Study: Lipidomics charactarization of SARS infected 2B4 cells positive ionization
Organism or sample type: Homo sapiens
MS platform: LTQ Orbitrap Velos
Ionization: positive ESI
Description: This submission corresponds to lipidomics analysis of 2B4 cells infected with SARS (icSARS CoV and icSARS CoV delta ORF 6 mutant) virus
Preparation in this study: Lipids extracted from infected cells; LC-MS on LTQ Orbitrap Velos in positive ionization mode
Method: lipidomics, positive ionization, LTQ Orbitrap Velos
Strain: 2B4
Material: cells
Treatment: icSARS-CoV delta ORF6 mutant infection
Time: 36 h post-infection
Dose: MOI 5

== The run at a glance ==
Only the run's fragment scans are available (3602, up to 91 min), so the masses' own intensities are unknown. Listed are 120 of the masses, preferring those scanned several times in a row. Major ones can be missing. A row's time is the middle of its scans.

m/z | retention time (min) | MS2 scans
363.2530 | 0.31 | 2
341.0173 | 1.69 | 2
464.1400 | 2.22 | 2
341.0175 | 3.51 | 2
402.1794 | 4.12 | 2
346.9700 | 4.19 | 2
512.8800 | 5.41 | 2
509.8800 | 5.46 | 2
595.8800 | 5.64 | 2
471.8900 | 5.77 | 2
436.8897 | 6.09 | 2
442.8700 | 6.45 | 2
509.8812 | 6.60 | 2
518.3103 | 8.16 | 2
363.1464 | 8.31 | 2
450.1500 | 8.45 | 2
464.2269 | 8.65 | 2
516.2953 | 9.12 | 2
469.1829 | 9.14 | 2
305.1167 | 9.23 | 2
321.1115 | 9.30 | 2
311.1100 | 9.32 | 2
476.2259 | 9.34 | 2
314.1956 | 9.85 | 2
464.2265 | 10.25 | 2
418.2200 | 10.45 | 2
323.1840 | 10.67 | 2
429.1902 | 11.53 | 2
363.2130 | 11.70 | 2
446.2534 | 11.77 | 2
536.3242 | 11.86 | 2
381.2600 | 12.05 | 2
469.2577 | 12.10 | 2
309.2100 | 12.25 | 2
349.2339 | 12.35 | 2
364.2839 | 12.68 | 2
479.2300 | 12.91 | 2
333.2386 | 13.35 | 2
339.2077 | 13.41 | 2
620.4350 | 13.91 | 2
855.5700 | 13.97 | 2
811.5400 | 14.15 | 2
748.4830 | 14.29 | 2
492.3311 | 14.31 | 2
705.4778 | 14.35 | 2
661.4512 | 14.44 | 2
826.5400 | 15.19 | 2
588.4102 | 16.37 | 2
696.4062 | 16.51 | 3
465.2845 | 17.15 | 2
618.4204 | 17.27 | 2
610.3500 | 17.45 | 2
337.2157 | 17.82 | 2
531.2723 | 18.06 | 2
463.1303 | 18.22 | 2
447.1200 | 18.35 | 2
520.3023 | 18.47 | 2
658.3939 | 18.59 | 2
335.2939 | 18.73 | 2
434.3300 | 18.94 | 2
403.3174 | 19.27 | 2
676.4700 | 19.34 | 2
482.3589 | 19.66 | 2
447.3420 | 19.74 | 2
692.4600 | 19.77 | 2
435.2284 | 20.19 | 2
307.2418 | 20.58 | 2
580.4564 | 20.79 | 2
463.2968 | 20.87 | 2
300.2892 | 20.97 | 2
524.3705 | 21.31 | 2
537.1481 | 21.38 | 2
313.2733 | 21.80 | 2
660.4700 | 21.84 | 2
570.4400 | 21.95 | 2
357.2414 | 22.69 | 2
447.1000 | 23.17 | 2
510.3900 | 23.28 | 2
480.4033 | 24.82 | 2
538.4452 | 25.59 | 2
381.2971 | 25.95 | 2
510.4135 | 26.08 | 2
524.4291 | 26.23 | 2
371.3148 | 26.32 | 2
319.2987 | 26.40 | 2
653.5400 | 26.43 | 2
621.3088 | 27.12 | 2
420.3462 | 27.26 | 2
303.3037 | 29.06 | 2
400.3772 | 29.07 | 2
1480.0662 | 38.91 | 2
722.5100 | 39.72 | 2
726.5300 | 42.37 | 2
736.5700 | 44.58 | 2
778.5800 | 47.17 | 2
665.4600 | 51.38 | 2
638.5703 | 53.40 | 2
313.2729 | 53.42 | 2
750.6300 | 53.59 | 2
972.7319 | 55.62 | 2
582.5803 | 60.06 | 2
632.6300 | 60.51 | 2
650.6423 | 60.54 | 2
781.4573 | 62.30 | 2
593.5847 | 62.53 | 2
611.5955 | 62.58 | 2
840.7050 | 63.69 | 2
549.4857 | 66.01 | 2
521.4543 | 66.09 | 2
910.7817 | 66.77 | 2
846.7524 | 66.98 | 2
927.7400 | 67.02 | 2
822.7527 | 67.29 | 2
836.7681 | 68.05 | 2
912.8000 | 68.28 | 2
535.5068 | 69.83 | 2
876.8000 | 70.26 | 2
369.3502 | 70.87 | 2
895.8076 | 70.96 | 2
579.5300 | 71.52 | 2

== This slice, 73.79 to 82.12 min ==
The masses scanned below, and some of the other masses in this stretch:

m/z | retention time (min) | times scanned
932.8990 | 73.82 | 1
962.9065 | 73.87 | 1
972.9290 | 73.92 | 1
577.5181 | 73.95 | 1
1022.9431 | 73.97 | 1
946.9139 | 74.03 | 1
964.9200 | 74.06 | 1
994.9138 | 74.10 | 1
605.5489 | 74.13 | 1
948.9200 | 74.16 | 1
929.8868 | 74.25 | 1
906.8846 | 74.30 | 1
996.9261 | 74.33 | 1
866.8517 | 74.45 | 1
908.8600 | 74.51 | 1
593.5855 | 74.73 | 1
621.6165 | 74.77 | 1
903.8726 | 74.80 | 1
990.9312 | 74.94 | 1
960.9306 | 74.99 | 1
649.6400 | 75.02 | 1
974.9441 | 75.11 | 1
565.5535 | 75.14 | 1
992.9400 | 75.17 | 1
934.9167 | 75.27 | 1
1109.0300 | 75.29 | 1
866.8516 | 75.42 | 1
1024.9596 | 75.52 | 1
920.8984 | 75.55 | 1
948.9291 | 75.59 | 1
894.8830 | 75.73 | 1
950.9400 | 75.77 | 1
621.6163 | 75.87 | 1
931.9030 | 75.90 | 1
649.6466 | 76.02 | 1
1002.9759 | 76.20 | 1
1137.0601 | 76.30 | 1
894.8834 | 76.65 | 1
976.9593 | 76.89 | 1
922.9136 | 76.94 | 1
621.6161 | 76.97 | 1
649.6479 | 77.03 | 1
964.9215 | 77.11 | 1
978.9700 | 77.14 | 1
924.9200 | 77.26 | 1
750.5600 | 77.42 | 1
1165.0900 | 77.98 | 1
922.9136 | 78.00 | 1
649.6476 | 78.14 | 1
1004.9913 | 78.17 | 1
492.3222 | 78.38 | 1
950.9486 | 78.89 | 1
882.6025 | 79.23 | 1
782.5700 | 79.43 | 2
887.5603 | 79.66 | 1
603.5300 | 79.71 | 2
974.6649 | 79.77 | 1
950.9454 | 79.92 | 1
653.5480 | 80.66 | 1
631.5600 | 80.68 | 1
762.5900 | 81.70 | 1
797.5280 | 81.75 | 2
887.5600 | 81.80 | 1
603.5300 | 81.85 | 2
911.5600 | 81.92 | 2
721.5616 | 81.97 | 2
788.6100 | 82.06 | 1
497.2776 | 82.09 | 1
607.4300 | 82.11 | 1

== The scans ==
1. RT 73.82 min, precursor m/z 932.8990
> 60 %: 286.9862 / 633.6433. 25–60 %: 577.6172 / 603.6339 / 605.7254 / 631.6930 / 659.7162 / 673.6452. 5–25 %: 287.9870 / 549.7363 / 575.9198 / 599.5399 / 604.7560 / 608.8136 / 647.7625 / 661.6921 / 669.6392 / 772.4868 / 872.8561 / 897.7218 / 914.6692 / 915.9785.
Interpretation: Peaks explained: 673.6452 C45H85O3+, 669.6392 C42H85O5+. Best ion formula, uncertain: C60H118NO5+.

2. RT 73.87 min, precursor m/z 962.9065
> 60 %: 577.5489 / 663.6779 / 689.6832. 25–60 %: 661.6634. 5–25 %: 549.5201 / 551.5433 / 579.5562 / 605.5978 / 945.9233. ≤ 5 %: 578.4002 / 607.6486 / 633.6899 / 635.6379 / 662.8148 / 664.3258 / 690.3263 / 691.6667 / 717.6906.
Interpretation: Best ion formula, uncertain: C61H120NO6+. This scan alone may not settle the call.

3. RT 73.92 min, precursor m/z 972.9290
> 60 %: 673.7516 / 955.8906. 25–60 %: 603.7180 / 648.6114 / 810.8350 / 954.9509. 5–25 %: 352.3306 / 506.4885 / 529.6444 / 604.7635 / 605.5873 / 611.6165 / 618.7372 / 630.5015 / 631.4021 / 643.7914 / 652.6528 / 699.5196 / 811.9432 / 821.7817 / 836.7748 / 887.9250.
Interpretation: Best ion formula, uncertain: C63H122NO5+.

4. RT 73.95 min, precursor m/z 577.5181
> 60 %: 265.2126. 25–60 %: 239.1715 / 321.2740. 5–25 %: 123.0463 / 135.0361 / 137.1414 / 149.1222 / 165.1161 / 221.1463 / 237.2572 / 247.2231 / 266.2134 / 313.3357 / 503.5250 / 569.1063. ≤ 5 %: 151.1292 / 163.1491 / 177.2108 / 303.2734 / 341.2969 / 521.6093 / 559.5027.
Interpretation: Best ion formula, uncertain: C37H69O4+. This scan alone may not settle the call. Some main peaks are unassigned, so the spectrum may be mixed.

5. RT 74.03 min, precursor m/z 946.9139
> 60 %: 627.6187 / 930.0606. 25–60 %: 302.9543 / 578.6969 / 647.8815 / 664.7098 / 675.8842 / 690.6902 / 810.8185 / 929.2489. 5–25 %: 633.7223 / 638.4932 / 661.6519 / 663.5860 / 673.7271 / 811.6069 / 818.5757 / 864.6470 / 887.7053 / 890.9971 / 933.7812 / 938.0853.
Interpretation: Best ion formula, uncertain: C61H120NO5+. This scan alone may not settle the call.

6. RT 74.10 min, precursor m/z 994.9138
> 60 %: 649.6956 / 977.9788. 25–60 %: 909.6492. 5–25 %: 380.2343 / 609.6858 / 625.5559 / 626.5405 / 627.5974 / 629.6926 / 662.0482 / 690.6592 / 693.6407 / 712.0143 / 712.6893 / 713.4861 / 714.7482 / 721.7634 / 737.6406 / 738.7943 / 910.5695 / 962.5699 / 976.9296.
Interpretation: Best ion formula, uncertain: C63H121NNaO5+. This ion alone may not settle the call.

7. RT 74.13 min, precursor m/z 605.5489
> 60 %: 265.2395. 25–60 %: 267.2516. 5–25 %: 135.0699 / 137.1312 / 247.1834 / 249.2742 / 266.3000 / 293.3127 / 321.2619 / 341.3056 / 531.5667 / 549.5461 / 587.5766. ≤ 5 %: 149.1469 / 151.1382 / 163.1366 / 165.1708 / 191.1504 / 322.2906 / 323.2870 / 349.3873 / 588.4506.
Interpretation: Best ion formula, uncertain: C39H73O4+. Some main peaks are unassigned, so the spectrum may be mixed.

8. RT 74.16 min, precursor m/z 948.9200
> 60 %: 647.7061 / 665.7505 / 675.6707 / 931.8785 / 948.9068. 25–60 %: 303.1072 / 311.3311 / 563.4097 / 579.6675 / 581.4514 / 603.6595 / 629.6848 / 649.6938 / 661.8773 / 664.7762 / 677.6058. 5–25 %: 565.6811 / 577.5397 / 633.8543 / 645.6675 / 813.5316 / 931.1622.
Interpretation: Best ion formula, uncertain: C61H120NO5+. The selected precursor is its M+2 isotope peak.

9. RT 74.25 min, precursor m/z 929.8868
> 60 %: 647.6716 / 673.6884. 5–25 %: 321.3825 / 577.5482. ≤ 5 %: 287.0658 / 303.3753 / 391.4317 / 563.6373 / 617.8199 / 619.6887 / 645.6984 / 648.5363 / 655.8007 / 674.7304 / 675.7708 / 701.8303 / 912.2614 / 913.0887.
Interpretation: Best ion formula, uncertain: C61H117O5+. This scan alone may not settle the call.

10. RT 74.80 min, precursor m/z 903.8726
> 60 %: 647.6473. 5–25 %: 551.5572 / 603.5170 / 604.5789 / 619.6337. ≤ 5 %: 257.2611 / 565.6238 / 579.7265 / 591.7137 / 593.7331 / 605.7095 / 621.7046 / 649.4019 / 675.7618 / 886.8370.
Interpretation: Best ion formula, uncertain: C59H115O5+. This ion alone may not settle the call. Some main peaks are unassigned, so the spectrum may be mixed.

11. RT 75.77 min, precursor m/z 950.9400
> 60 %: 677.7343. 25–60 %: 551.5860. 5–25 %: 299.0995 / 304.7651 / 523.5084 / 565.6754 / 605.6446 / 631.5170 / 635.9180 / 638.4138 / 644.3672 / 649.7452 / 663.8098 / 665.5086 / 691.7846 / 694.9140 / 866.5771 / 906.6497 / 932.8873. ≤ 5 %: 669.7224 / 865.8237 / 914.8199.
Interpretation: Best ion formula, uncertain: C61H122NO5+. The selected precursor is its M+2 isotope peak.

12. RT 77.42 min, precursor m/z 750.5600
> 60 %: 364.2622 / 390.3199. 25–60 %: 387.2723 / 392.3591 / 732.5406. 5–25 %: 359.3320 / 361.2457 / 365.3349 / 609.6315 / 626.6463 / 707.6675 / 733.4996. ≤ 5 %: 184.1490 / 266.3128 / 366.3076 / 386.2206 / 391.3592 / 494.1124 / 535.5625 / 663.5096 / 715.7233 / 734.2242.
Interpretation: Best ion formula, uncertain: C40H81NO9P+. This scan alone may not settle the call. Confidence 0.75.

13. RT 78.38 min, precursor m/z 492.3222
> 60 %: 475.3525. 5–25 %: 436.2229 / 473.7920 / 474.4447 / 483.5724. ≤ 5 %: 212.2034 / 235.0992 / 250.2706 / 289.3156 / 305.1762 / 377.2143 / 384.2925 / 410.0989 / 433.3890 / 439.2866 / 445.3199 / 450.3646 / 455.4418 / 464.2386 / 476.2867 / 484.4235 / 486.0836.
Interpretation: Best ion formula, uncertain: C28H47NO4P+. This ion alone may not settle the call. Some main peaks are unassigned, so the spectrum may be mixed.

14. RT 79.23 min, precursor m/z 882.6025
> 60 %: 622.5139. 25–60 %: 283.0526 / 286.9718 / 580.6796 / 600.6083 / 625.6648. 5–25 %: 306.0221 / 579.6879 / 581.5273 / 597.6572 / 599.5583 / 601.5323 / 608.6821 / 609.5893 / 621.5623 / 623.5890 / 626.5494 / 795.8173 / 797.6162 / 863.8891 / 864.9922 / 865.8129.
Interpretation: Best ion formula, uncertain: C45H89NO13P+. Confidence 0.88. Likely class: Glycerophospholipids. This ion alone may not settle the call.

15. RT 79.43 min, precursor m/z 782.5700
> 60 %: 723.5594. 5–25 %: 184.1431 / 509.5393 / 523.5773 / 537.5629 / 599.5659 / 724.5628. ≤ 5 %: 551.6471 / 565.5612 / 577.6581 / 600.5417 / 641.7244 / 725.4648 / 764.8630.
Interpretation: Best ion formula, uncertain: C44H81NO8P+. This scan alone may not settle the call.

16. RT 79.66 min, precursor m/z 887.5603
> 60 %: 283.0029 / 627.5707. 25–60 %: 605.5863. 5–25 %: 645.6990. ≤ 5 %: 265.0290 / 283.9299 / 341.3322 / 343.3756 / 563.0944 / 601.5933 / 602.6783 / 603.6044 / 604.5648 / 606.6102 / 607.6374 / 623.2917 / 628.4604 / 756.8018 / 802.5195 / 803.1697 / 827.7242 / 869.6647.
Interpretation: C45H85NaO13P+; most likely C45H85O13P as [M+Na]+. No structure assigned. This scan alone may not settle the call. Confidence 0.81.

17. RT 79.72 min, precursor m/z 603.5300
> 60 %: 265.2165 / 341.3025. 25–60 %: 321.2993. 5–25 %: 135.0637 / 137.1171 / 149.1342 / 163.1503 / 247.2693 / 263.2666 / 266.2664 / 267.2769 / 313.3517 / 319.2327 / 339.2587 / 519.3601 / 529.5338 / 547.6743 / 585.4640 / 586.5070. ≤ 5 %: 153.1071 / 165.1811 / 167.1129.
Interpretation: Best ion formula, uncertain: C39H71O4+. This scan alone may not settle the call.

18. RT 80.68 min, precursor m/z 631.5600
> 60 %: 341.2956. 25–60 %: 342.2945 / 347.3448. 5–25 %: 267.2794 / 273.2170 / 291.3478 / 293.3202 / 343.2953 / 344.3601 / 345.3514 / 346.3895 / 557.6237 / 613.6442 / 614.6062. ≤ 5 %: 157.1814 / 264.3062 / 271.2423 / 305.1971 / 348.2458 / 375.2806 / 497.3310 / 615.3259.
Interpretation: Formula candidates: C36H75N2O6+, score 0.08.

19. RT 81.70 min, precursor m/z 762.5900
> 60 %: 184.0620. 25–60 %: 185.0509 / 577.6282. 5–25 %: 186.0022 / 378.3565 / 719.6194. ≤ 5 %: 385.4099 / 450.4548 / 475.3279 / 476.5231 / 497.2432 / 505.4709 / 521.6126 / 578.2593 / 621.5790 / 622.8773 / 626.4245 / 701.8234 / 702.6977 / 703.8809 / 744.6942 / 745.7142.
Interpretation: Best ion formula, uncertain: C44H81N3O5P+. This ion alone may not settle the call. Confidence 0.57.

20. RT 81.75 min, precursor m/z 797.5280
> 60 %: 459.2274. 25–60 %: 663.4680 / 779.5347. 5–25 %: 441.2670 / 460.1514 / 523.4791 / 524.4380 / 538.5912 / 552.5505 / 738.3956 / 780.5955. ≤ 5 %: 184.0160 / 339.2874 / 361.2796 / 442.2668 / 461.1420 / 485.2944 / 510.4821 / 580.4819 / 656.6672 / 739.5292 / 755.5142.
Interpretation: Best ion formula, uncertain: C42H79NaO10P+. This scan alone may not settle the call. Some main peaks are unassigned, so the spectrum may be mixed.

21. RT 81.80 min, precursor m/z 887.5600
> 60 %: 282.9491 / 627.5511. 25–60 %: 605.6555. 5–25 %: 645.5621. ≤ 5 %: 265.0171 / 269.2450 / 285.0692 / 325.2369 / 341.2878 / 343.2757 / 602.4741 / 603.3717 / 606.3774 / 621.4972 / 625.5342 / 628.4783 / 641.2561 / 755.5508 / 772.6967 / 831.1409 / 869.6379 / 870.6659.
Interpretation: Fragments: 627.5511 C45H71O+, 282.9491 C6H4O11P+. Best ion formula, uncertain: C47H84O13P+. Confidence 0.75.

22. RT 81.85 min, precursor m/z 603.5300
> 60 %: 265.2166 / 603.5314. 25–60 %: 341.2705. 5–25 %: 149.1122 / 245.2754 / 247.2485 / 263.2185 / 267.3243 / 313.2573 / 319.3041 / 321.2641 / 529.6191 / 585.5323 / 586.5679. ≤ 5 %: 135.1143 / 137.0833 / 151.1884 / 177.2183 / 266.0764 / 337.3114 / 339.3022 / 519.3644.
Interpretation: Composition C39H71O4+; not identified further. This scan alone may not settle the call.

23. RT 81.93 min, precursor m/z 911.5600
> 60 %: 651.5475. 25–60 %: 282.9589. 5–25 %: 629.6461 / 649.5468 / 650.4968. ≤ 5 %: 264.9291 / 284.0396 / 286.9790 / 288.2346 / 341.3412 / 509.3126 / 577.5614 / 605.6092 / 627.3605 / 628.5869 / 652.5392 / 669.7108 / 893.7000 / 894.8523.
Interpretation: Probably PI 38:3, C47H85O13P, as [M+Na]+. This scan alone may not settle the call. Confidence 0.90.

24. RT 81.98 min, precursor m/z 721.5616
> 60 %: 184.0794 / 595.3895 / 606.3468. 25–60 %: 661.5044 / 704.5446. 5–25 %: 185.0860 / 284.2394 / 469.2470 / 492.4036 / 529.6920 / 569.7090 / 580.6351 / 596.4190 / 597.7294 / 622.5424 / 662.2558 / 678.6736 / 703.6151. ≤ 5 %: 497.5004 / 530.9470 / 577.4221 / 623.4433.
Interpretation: Best ion formula, uncertain: C42H78N2O5P+. This scan alone may not settle the call. Some main peaks are unassigned, so the spectrum may be mixed.

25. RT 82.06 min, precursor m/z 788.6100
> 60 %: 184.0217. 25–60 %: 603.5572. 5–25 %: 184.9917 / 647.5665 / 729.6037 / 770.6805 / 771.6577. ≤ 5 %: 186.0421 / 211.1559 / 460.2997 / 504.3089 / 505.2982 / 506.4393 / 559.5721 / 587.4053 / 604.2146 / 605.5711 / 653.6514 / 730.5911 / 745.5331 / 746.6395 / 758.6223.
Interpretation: Best ion formula, uncertain: C44H87NO8P+. This scan alone may not settle the call.

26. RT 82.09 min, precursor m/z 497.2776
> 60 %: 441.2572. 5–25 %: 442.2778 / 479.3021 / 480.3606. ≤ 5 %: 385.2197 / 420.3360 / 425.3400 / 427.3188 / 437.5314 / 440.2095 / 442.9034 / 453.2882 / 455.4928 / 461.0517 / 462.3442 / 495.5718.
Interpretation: Composition C28H43NaO4P+; not identified further. This ion alone may not settle the call.

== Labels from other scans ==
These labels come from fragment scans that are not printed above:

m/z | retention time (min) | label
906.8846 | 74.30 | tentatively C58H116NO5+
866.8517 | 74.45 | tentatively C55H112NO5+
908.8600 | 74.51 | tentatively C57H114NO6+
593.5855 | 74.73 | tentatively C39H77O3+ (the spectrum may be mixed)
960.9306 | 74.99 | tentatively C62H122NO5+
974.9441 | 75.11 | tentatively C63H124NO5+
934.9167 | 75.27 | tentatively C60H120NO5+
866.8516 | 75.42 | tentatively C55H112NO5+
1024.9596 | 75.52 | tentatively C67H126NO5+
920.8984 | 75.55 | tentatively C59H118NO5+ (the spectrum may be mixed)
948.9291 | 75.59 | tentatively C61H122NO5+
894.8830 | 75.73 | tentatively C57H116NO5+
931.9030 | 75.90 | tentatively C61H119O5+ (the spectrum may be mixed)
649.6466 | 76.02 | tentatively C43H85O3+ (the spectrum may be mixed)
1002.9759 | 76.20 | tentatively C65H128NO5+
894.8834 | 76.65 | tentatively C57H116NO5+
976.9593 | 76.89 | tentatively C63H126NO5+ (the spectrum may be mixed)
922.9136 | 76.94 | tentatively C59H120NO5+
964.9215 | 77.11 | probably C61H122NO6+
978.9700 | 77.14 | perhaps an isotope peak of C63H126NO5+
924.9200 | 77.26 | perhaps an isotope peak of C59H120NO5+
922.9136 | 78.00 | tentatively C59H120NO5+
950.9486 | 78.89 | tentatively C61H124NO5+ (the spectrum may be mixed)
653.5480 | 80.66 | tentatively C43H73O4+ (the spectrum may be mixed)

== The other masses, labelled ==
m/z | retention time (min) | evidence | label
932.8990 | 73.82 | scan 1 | tentatively C60H118NO5+
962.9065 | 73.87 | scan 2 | tentatively C61H120NO6+
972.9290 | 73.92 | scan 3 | tentatively C63H122NO5+
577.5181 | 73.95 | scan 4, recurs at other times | tentatively C37H69O4+ (the spectrum may be mixed) (perhaps background, or a peak's tail)
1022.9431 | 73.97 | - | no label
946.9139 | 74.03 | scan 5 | tentatively C61H120NO5+
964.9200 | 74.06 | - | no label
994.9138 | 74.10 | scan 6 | tentatively C63H121NNaO5+
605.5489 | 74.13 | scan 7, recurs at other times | tentatively C39H73O4+ (the spectrum may be mixed) (perhaps background, or a peak's tail)
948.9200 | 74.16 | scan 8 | perhaps an isotope peak of C61H120NO5+
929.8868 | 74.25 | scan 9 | tentatively C61H117O5+
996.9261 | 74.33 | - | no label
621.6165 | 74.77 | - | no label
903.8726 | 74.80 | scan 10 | tentatively C59H115O5+ (the spectrum may be mixed)
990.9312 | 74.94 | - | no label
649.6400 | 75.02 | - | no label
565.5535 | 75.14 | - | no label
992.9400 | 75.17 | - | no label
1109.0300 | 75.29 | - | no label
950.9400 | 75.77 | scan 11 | perhaps an isotope peak of C61H122NO5+
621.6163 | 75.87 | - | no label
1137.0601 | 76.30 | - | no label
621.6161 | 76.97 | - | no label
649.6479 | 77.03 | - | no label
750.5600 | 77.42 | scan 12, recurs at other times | tentatively C40H81NO9P+ (perhaps background, or a peak's tail)
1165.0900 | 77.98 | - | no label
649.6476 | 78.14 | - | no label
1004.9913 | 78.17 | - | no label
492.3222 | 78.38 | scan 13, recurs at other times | tentatively C28H47NO4P+ (the spectrum may be mixed) (perhaps background, or a peak's tail)
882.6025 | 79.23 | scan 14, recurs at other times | tentatively C45H89NO13P+ (perhaps background, or a peak's tail)
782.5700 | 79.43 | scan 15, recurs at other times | tentatively C44H81NO8P+ (perhaps background, or a peak's tail)
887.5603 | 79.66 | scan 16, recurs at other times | probably C45H85O13P [M+Na]+ (perhaps background, or a peak's tail)
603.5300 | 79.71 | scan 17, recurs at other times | tentatively C39H71O4+ (perhaps background, or a peak's tail)
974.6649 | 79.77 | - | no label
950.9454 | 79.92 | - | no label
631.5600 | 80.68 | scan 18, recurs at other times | no label (perhaps background, or a peak's tail)
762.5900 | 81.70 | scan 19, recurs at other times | tentatively C44H81N3O5P+ (perhaps background, or a peak's tail)
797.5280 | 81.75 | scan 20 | tentatively C42H79NaO10P+ (the spectrum may be mixed)
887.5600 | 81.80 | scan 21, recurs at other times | tentatively C47H84O13P+ (perhaps background, or a peak's tail)
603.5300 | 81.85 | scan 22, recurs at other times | probably C39H71O4+ (perhaps background, or a peak's tail)
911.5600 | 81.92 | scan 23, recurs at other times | likely PI 38:3, C47H85O13P [M+Na]+ (perhaps background, or a peak's tail)
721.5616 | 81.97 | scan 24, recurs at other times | tentatively C42H78N2O5P+ (the spectrum may be mixed) (perhaps background, or a peak's tail)
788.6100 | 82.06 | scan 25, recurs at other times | tentatively C44H87NO8P+ (perhaps background, or a peak's tail)
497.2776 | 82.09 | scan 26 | probably C28H43NaO4P+
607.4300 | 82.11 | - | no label